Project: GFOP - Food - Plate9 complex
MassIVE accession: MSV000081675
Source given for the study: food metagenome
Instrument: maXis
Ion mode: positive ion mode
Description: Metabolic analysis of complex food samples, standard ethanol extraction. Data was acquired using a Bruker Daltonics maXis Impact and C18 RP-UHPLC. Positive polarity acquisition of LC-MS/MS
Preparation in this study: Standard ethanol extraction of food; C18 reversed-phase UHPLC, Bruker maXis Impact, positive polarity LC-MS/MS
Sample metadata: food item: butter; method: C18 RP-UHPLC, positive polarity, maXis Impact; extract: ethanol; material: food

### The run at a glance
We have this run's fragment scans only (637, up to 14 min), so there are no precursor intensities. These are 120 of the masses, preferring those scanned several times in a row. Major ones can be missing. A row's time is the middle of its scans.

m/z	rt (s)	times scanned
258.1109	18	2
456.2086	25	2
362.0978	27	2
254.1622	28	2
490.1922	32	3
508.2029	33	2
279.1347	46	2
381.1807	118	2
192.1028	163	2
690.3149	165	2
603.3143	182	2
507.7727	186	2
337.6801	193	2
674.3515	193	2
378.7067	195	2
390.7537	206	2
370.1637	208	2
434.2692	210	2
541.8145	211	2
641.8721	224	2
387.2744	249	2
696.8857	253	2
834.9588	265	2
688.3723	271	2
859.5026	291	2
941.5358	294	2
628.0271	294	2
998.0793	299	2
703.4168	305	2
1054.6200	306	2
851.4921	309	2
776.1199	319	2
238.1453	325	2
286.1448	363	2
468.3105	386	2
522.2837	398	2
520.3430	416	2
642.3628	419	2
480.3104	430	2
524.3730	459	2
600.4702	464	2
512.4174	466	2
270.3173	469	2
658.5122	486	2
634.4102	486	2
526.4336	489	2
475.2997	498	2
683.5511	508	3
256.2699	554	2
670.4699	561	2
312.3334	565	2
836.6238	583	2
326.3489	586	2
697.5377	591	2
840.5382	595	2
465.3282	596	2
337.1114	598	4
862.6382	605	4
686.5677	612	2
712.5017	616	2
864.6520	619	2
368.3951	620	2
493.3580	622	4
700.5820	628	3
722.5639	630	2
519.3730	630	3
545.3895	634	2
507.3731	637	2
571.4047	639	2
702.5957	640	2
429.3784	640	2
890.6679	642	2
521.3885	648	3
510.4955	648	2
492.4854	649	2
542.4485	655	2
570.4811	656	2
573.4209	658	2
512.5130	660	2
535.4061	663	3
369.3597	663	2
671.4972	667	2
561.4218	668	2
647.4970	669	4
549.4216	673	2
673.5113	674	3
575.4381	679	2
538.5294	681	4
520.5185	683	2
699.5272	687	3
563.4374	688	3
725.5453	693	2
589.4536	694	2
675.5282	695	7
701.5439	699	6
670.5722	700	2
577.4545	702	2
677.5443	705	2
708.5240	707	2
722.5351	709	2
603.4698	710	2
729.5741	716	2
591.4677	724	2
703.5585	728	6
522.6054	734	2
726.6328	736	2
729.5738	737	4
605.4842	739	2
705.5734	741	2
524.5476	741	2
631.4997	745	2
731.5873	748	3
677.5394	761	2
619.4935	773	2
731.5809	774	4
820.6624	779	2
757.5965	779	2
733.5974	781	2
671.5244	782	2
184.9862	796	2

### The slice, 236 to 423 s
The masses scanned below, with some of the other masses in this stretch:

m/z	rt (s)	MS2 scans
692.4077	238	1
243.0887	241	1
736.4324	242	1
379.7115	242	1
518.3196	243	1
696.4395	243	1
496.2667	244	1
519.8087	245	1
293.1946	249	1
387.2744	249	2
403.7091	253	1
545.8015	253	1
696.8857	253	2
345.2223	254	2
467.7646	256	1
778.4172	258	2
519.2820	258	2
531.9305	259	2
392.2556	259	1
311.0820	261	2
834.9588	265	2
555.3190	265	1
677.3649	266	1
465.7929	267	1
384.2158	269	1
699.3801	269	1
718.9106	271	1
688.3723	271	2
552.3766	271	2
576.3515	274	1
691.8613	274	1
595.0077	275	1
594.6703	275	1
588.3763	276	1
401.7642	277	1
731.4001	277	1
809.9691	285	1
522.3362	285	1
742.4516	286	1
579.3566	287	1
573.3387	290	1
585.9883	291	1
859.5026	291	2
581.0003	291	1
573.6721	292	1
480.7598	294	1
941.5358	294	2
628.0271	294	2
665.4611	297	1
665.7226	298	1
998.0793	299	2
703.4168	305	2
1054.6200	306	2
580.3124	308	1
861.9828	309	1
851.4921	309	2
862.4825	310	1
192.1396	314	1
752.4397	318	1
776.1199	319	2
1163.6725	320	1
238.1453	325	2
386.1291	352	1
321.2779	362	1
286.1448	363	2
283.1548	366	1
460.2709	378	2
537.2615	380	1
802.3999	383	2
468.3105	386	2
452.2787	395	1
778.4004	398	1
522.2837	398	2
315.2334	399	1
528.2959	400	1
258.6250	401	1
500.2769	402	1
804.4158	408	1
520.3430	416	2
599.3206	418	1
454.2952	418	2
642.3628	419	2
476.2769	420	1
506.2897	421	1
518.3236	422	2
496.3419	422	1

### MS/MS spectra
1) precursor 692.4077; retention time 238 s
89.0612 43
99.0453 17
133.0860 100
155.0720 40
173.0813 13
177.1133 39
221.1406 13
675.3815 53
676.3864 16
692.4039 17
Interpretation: Likely formula C30H58O16 ([M+NH4]+, ion C30H62NO16+).
Peaks: 89.0612 C4H9O2+; 99.0453 C5H7O2+; 133.0860 C6H13O3+; 155.0720 C8H11O3+; 173.0813 C8H13O4+; 177.1133 C8H17O4+; 221.1406 C10H21O5+; 675.3815 C30H59O16+ loss of NH3; 692.4039 C30H62NO16+ (precursor)
Ranked candidates for C30H58O16 [M+NH4]+: OCCOCCOCCOCCOCCOCCOC1COC2C(OCCOCCOCCOCCOCCOCCO)COC12 (in silico): 8%; O=C(O)CCCCC(=O)OCCOCCOCCOCCOCCOCCOCCOCCOCCOCCOCCOCCO: 4%; O=C(CCCCC(=O)OCCOCCOCCOCCOCCOCCO)OCCOCCOCCOCCOCCOCCO (in silico): 3%; not listed: 85%

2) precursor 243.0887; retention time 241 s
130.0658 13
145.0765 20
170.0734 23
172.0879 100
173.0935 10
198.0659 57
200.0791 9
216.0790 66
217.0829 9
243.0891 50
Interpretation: [M+H]+ of lumichrome (C12H10N4O2); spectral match. Cc1cc2nc3[nH]c(=O)[nH]c(=O)c3nc2cc1C A positional isomer or stereoisomer could give the same spectrum.
Peaks: 130.0658 C9H8N+; 145.0765 C9H9N2+ loss of C3H2N2O2; 172.0879 C10H10N3+ loss of C2HNO2; 216.0790 C11H10N3O2+ loss of HCN; 243.0891 C12H11N4O2+ (precursor)

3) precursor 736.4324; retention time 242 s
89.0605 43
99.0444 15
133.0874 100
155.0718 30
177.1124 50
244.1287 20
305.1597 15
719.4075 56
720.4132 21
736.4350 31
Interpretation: Best ion formula, uncertain: C32H66NO17+.
Peaks: 89.0605 C4H9O2+; 99.0444 C5H7O2+; 133.0874 C6H13O3+; 155.0718 C8H11O3+; 177.1124 C8H17O4+; 719.4075 C32H63O17+ loss of NH3; 736.4350 C32H66NO17+ (precursor)

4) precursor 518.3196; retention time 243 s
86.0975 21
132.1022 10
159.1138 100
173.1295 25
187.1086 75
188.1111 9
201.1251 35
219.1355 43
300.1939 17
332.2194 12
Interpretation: Likely formula C23H43N5O8 ([M+H]+, ion C23H44N5O8+).
Peaks: 86.0975 C5H12N+; 132.1022 C6H14NO2+; 159.1138 C7H15N2O2+; 173.1295 C8H17N2O2+; 187.1086 C8H15N2O3+; 201.1251 C9H17N2O3+; 219.1355 C9H19N2O4+; 300.1939 C14H26N3O4+; 332.2194 C15H30N3O5+

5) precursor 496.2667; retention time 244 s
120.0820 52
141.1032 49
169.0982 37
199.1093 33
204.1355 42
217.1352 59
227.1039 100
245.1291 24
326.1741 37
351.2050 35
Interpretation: By mass alone: 169.0982 C8H13N2O2+, 141.1032 C7H13N2O+, 120.0820 C8H10N+. Formula candidates: C24H38N3O8+, score 0.32.

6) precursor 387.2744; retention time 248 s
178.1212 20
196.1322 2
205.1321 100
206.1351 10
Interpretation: The ion is C20H36N4NaO2+.
Peaks: 178.1212 C9H17NNaO+; 205.1321 C10H18N2NaO+

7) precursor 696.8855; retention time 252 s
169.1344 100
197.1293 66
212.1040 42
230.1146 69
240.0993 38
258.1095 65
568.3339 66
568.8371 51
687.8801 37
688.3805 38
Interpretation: No confident match or formula.

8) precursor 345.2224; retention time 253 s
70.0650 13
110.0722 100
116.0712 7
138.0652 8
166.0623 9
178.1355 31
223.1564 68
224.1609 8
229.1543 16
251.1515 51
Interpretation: Probably not a sample metabolite as such: magnesium adduct ion, MgC13H34N2O5Na+.

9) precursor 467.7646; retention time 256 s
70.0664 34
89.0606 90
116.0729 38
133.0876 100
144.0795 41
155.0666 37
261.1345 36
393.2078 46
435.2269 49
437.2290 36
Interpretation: By mass alone: 89.0606 C4H9O2+.

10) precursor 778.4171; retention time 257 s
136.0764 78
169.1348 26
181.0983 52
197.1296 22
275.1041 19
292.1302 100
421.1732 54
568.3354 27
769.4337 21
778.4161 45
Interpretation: By mass alone: 169.1348 C9H17N2O+, 136.0764 C8H10NO+.

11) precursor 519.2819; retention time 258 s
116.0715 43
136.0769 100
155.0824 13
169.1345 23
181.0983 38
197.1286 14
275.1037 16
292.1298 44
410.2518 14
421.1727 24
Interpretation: By mass alone: 155.0824 C7H11N2O2+, 136.0769 C8H10NO+, 116.0715 C5H10NO2+.

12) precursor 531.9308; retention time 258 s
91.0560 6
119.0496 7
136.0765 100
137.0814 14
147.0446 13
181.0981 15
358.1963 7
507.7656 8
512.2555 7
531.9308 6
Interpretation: By mass alone: 136.0765 C8H10NO+.

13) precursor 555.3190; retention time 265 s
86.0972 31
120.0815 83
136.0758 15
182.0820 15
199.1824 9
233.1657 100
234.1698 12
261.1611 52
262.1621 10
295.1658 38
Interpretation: Likely formula C30H42N4O6 ([M+H]+, ion C30H43N4O6+).
Peaks: 86.0972 C5H12N+; 120.0815 C8H10N+; 136.0758 C8H10NO+; 182.0820 C9H12NO3+; 199.1824 C11H23N2O+; 233.1657 C14H21N2O+; 261.1611 C15H21N2O2+; 295.1658 C15H23N2O4+
Ranked candidates for C30H42N4O6 [M+H]+: CC(C)CC(NC(=O)C(N)Cc1ccccc1)C(=O)NC(CC(C)C)C(=O)NC(Cc1ccc(O)cc1)C(=O)O (in silico): 7%; CCC(C)C(NC(=O)C(N)Cc1ccccc1)C(=O)NC(CC(C)C)C(=O)NC(Cc1ccc(O)cc1)C(=O)O (in silico): 4%; not listed: 89%

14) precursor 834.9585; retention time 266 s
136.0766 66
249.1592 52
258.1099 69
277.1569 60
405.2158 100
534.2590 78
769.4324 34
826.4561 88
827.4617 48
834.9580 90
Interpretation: By mass alone: 136.0766 C8H10NO+.

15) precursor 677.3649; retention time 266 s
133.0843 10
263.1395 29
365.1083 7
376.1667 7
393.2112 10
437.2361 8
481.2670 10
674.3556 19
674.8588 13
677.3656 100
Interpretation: Unassigned.

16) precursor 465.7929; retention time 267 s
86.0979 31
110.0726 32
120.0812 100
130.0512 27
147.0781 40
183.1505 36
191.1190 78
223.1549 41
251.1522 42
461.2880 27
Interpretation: By mass alone: 130.0512 C5H8NO3+, 120.0812 C8H10N+.

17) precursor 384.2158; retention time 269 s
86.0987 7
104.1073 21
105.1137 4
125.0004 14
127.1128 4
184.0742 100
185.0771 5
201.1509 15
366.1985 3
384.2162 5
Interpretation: A weak lead: LPC 8:0, C16H34NO7P, [M+H]+.
Peaks: 104.1073 C5H14NO+; 125.0004 C2H6O4P+; 127.1128 C8H15O+; 184.0742 C5H15NO4P+; 384.2162 C16H35NO7P+ (precursor)

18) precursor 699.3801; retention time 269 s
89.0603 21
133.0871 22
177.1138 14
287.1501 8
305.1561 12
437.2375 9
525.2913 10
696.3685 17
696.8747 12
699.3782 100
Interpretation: By mass alone: 133.0871 C6H13O3+, 89.0603 C4H9O2+.

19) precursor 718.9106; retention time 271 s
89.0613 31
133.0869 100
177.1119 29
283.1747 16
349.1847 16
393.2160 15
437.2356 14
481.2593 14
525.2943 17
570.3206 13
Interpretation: By mass alone: 133.0869 C6H13O3+.

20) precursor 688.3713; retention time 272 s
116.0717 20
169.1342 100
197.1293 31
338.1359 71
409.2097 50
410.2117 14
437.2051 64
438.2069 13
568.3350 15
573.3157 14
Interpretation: By mass alone: 116.0717 C5H10NO2+.

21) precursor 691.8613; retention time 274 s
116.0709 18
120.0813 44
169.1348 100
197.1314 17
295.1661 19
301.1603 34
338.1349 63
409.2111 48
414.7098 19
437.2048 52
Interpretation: By mass alone: 169.1348 C9H17N2O+, 120.0813 C8H10N+, 116.0709 C5H10NO2+.

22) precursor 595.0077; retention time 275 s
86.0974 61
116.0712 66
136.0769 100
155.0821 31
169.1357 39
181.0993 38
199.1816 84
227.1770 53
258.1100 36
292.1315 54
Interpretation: By mass alone: 136.0769 C8H10NO+, 116.0712 C5H10NO2+, 86.0974 C5H12N+.

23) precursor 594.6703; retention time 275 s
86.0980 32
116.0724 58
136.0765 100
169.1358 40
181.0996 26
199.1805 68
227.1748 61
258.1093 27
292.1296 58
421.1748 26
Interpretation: By mass alone: 136.0765 C8H10NO+.

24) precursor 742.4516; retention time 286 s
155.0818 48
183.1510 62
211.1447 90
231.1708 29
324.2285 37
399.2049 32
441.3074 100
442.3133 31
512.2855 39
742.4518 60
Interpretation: [M+H]+ of C38H59N7O8; a weak lead is CCC(C)C(NC(=O)C(NC(=O)C1CCCN1C(=O)C(Cc1ccccc1)NC(=O)C1CCCN1C(=O)CN)C(C)CC)C(=O)NC(C(=O)O)C(C)C or something close to it.
Peaks: 155.0818 C7H11N2O2+; 183.1510 C10H19N2O+; 211.1447 C11H19N2O2+; 512.2855 C22H38N7O7+; 742.4518 C38H60N7O8+ (precursor)
Ranked candidates for C38H59N7O8 [M+H]+: CCC(C)C(NC(=O)C(NC(=O)C1CCCN1C(=O)C(Cc1ccccc1)NC(=O)C1CCCN1C(=O)CN)C(C)CC)C(=O)NC(C(=O)O)C(C)C: 42%; CCC(C)C(NC(=O)C1CCCN1C(=O)C(Cc1ccccc1)NC(=O)C1CCCN1C(=O)CN)C(=O)NC(CC(C)C)C(=O)NC(C(=O)O)C(C)C: 12%; not listed: 46%

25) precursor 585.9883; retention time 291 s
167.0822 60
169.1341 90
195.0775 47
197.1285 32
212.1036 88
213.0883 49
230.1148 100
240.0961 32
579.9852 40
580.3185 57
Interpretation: Unassigned.

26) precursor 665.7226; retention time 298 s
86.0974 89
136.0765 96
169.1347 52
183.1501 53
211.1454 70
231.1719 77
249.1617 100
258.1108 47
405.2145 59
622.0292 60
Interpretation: By mass alone: 169.1347 C9H17N2O+, 136.0765 C8H10NO+, 86.0974 C5H12N+.

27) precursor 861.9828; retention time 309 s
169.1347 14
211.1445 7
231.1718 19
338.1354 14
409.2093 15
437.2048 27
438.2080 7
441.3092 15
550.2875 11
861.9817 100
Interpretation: By mass alone: 169.1347 C9H17N2O+.

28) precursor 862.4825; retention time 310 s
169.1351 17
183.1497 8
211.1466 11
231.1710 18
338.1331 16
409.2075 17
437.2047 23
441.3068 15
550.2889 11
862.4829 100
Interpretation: By mass alone: 169.1351 C9H17N2O+.

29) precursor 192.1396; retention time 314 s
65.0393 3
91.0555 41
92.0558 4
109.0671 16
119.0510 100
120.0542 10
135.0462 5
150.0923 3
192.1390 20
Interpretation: Best ion formula, uncertain: C12H18NO+. The call may need more than this one scan. Much of the strong signal is not assigned to this ion.

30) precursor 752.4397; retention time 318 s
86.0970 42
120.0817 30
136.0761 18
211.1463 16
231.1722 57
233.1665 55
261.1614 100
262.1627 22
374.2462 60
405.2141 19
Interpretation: By mass alone: 120.0817 C8H10N+, 86.0970 C5H12N+.

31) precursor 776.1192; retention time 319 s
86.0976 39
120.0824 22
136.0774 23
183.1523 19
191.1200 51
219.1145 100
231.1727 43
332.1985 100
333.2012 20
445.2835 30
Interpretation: By mass alone: 86.0976 C5H12N+.

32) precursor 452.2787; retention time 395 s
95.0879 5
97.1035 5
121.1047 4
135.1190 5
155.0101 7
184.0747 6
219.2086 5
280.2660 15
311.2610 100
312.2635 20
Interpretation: The ion is C21H43NO7P+. This scan alone may not settle the call.
Peaks: 184.0747 C5H15NO4P+; 280.2660 C18H34NO+; 311.2610 C19H35O3+

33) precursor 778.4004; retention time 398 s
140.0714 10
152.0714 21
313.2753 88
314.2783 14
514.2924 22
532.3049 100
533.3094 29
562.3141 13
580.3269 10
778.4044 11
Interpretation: By mass alone: 152.0714 C8H10NO2+, 140.0714 C7H10NO2+.

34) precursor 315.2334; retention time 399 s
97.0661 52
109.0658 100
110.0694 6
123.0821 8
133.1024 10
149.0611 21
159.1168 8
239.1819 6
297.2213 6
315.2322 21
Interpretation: Tentatively progesterone, CC(=O)C1CCC2C3CCC4=CC(=O)CCC4(C)C3CCC12C (C21H30O2, [M+H]+).
Peaks: 97.0661 C6H9O+; 109.0658 C7H9O+; 123.0821 C8H11O+; 133.1024 C10H13+; 149.0611 C9H9O2+; 239.1819 C18H23+ loss of C3H8O2; 315.2322 C21H31O2+ (precursor)
Ranked candidates for C21H30O2 [M+H]+: progesterone, CC(=O)C1CCC2C3CCC4=CC(=O)CCC4(C)C3CCC12C: 52%; CC(=O)C1CCC2C1CCC1(C)C2CCC2=CC(=O)CCC21C: 16%; CC(=O)C1CCC2C3CCC4=CC(=O)CCC4C3(C)CCC12C: 6%; CC(=O)C1CCC2C3CCC4=CCC(=O)CC4(C)C3CCC12C: 4%; not listed: 22%

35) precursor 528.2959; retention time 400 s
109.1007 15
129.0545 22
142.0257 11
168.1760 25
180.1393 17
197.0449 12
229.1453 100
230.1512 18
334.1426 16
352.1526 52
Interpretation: Best ion formula, uncertain: C23H47NO10P+.
Peaks: 129.0545 C6H9O3+; 168.1760 C11H22N+; 180.1393 C11H18NO+; 197.0449 C9H9O5+; 229.1453 C12H21O4+; 352.1526 C14H27NO7P+

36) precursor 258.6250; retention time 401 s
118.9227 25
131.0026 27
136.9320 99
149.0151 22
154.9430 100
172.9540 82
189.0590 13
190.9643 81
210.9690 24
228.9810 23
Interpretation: Likely inorganic or metal-containing ion.

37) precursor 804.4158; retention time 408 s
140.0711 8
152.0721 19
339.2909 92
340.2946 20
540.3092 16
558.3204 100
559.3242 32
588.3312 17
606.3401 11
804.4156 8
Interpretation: By mass alone: 152.0721 C8H10NO2+.

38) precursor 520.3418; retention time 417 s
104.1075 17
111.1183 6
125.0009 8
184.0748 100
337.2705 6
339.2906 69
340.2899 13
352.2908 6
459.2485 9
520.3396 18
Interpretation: A weak lead: LPC 18:2, C26H50NO7P, [M+H]+.
Peaks: 104.1075 C5H14NO+; 111.1183 C8H15+; 125.0009 C2H6O4P+; 184.0748 C5H15NO4P+; 339.2906 C21H39O3+; 520.3396 C26H51NO7P+ (precursor)

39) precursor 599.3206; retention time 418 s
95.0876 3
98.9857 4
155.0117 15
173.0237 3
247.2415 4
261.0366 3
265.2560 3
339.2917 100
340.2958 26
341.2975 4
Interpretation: Likely formula C27H51O12P ([M+H]+, ion C27H52O12P+).
Peaks: 155.0117 C3H8O5P+; 339.2917 C21H39O3+

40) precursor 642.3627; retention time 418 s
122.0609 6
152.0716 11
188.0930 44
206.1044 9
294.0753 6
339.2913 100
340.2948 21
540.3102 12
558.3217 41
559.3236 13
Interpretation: By mass alone: 152.0716 C8H10NO2+, 122.0609 C7H8NO+.

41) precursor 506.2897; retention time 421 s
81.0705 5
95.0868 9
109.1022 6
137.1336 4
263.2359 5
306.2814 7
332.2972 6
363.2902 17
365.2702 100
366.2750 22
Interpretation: The ion is C24H45NO8P+. Likely class: Glycerophospholipids.
Peaks: 81.0705 C6H9+; 95.0868 C7H11+; 109.1022 C8H13+; 137.1336 C10H17+; 306.2814 C20H36NO+; 332.2972 C22H38NO+; 363.2902 C23H39O3+; 365.2702 C22H37O4+

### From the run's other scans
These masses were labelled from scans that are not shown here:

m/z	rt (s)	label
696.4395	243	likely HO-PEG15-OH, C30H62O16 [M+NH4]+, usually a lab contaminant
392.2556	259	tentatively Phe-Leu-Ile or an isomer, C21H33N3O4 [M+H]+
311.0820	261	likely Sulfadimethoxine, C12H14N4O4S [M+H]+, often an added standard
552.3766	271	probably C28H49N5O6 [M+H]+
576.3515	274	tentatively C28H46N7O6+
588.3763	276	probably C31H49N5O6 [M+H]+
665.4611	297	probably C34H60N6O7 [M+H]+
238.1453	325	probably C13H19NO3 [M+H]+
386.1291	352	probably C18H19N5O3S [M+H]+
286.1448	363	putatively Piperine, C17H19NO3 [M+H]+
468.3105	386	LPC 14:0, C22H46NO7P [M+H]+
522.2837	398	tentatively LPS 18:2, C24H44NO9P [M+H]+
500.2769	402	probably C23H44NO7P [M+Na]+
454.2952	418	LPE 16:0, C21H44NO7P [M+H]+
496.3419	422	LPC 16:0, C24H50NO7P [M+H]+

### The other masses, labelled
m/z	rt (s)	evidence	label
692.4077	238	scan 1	probably C30H58O16 [M+NH4]+
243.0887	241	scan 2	putatively lumichrome, C12H10N4O2 [M+H]+
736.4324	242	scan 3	tentatively C32H66NO17+
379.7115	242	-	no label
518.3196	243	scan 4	probably C23H43N5O8 [M+H]+
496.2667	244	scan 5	no label
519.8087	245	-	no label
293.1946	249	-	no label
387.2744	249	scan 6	C20H36N4NaO2+
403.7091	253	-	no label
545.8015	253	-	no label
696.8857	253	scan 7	no label
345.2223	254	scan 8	probably a magnesium adduct ion
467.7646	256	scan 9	no label
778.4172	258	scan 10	no label
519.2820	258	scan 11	no label
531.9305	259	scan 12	no label
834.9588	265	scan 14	no label
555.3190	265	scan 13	probably C30H42N4O6 [M+H]+
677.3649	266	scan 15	no label
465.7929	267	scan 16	no label
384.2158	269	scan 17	tentatively LPC 8:0, C16H34NO7P [M+H]+
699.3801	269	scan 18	no label
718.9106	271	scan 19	no label
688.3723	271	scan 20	no label
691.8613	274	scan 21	no label
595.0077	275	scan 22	no label
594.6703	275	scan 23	no label
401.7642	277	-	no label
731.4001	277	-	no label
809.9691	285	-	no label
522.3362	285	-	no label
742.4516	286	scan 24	tentatively CCC(C)C(NC(=O)C(NC(=O)C1CCCN1C(=O)C(Cc1ccccc1)NC(=O)C1CCCN1C(=O)CN)C(C)CC)C(=O)NC(C(=O)O)C(C)C or an isomer, C38H59N7O8 [M+H]+
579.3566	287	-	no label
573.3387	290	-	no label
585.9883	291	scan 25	no label
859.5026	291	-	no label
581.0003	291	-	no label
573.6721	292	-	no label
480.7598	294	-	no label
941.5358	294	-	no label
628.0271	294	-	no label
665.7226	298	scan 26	no label
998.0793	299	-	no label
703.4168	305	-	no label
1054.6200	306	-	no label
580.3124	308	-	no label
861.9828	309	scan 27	no label
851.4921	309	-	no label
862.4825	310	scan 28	no label
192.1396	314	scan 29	tentatively C12H18NO+ (the spectrum may be mixed)
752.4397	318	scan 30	no label
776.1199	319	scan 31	no label
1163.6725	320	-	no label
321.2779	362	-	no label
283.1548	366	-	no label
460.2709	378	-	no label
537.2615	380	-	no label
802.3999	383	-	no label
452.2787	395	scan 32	probably C21H43NO7P+
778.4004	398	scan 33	no label
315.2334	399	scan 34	tentatively progesterone, C21H30O2 [M+H]+
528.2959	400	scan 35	tentatively C23H47NO10P+
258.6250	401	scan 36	probably an inorganic or metal-containing ion
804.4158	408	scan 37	no label
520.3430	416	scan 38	tentatively LPC 18:2, C26H50NO7P [M+H]+
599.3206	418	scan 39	probably C27H51O12P [M+H]+
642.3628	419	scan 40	no label
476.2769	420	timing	probably [M+Na]+ of the molecule that gives 454.2952 (LPE 16:0)
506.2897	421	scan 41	C24H45NO8P+
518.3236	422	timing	probably [M+Na]+ of the molecule that gives 496.3419 (LPC 16:0)

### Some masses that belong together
- At 418 s, 2 masses probably come from one molecule, LPE 16:0 (C21H44NO7P): 454.2952 [M+H]+ and 476.2769 [M+Na]+.
- At 422 s, 2 masses probably come from one molecule, LPC 16:0 (C24H50NO7P): 496.3419 [M+H]+ and 518.3236 [M+Na]+.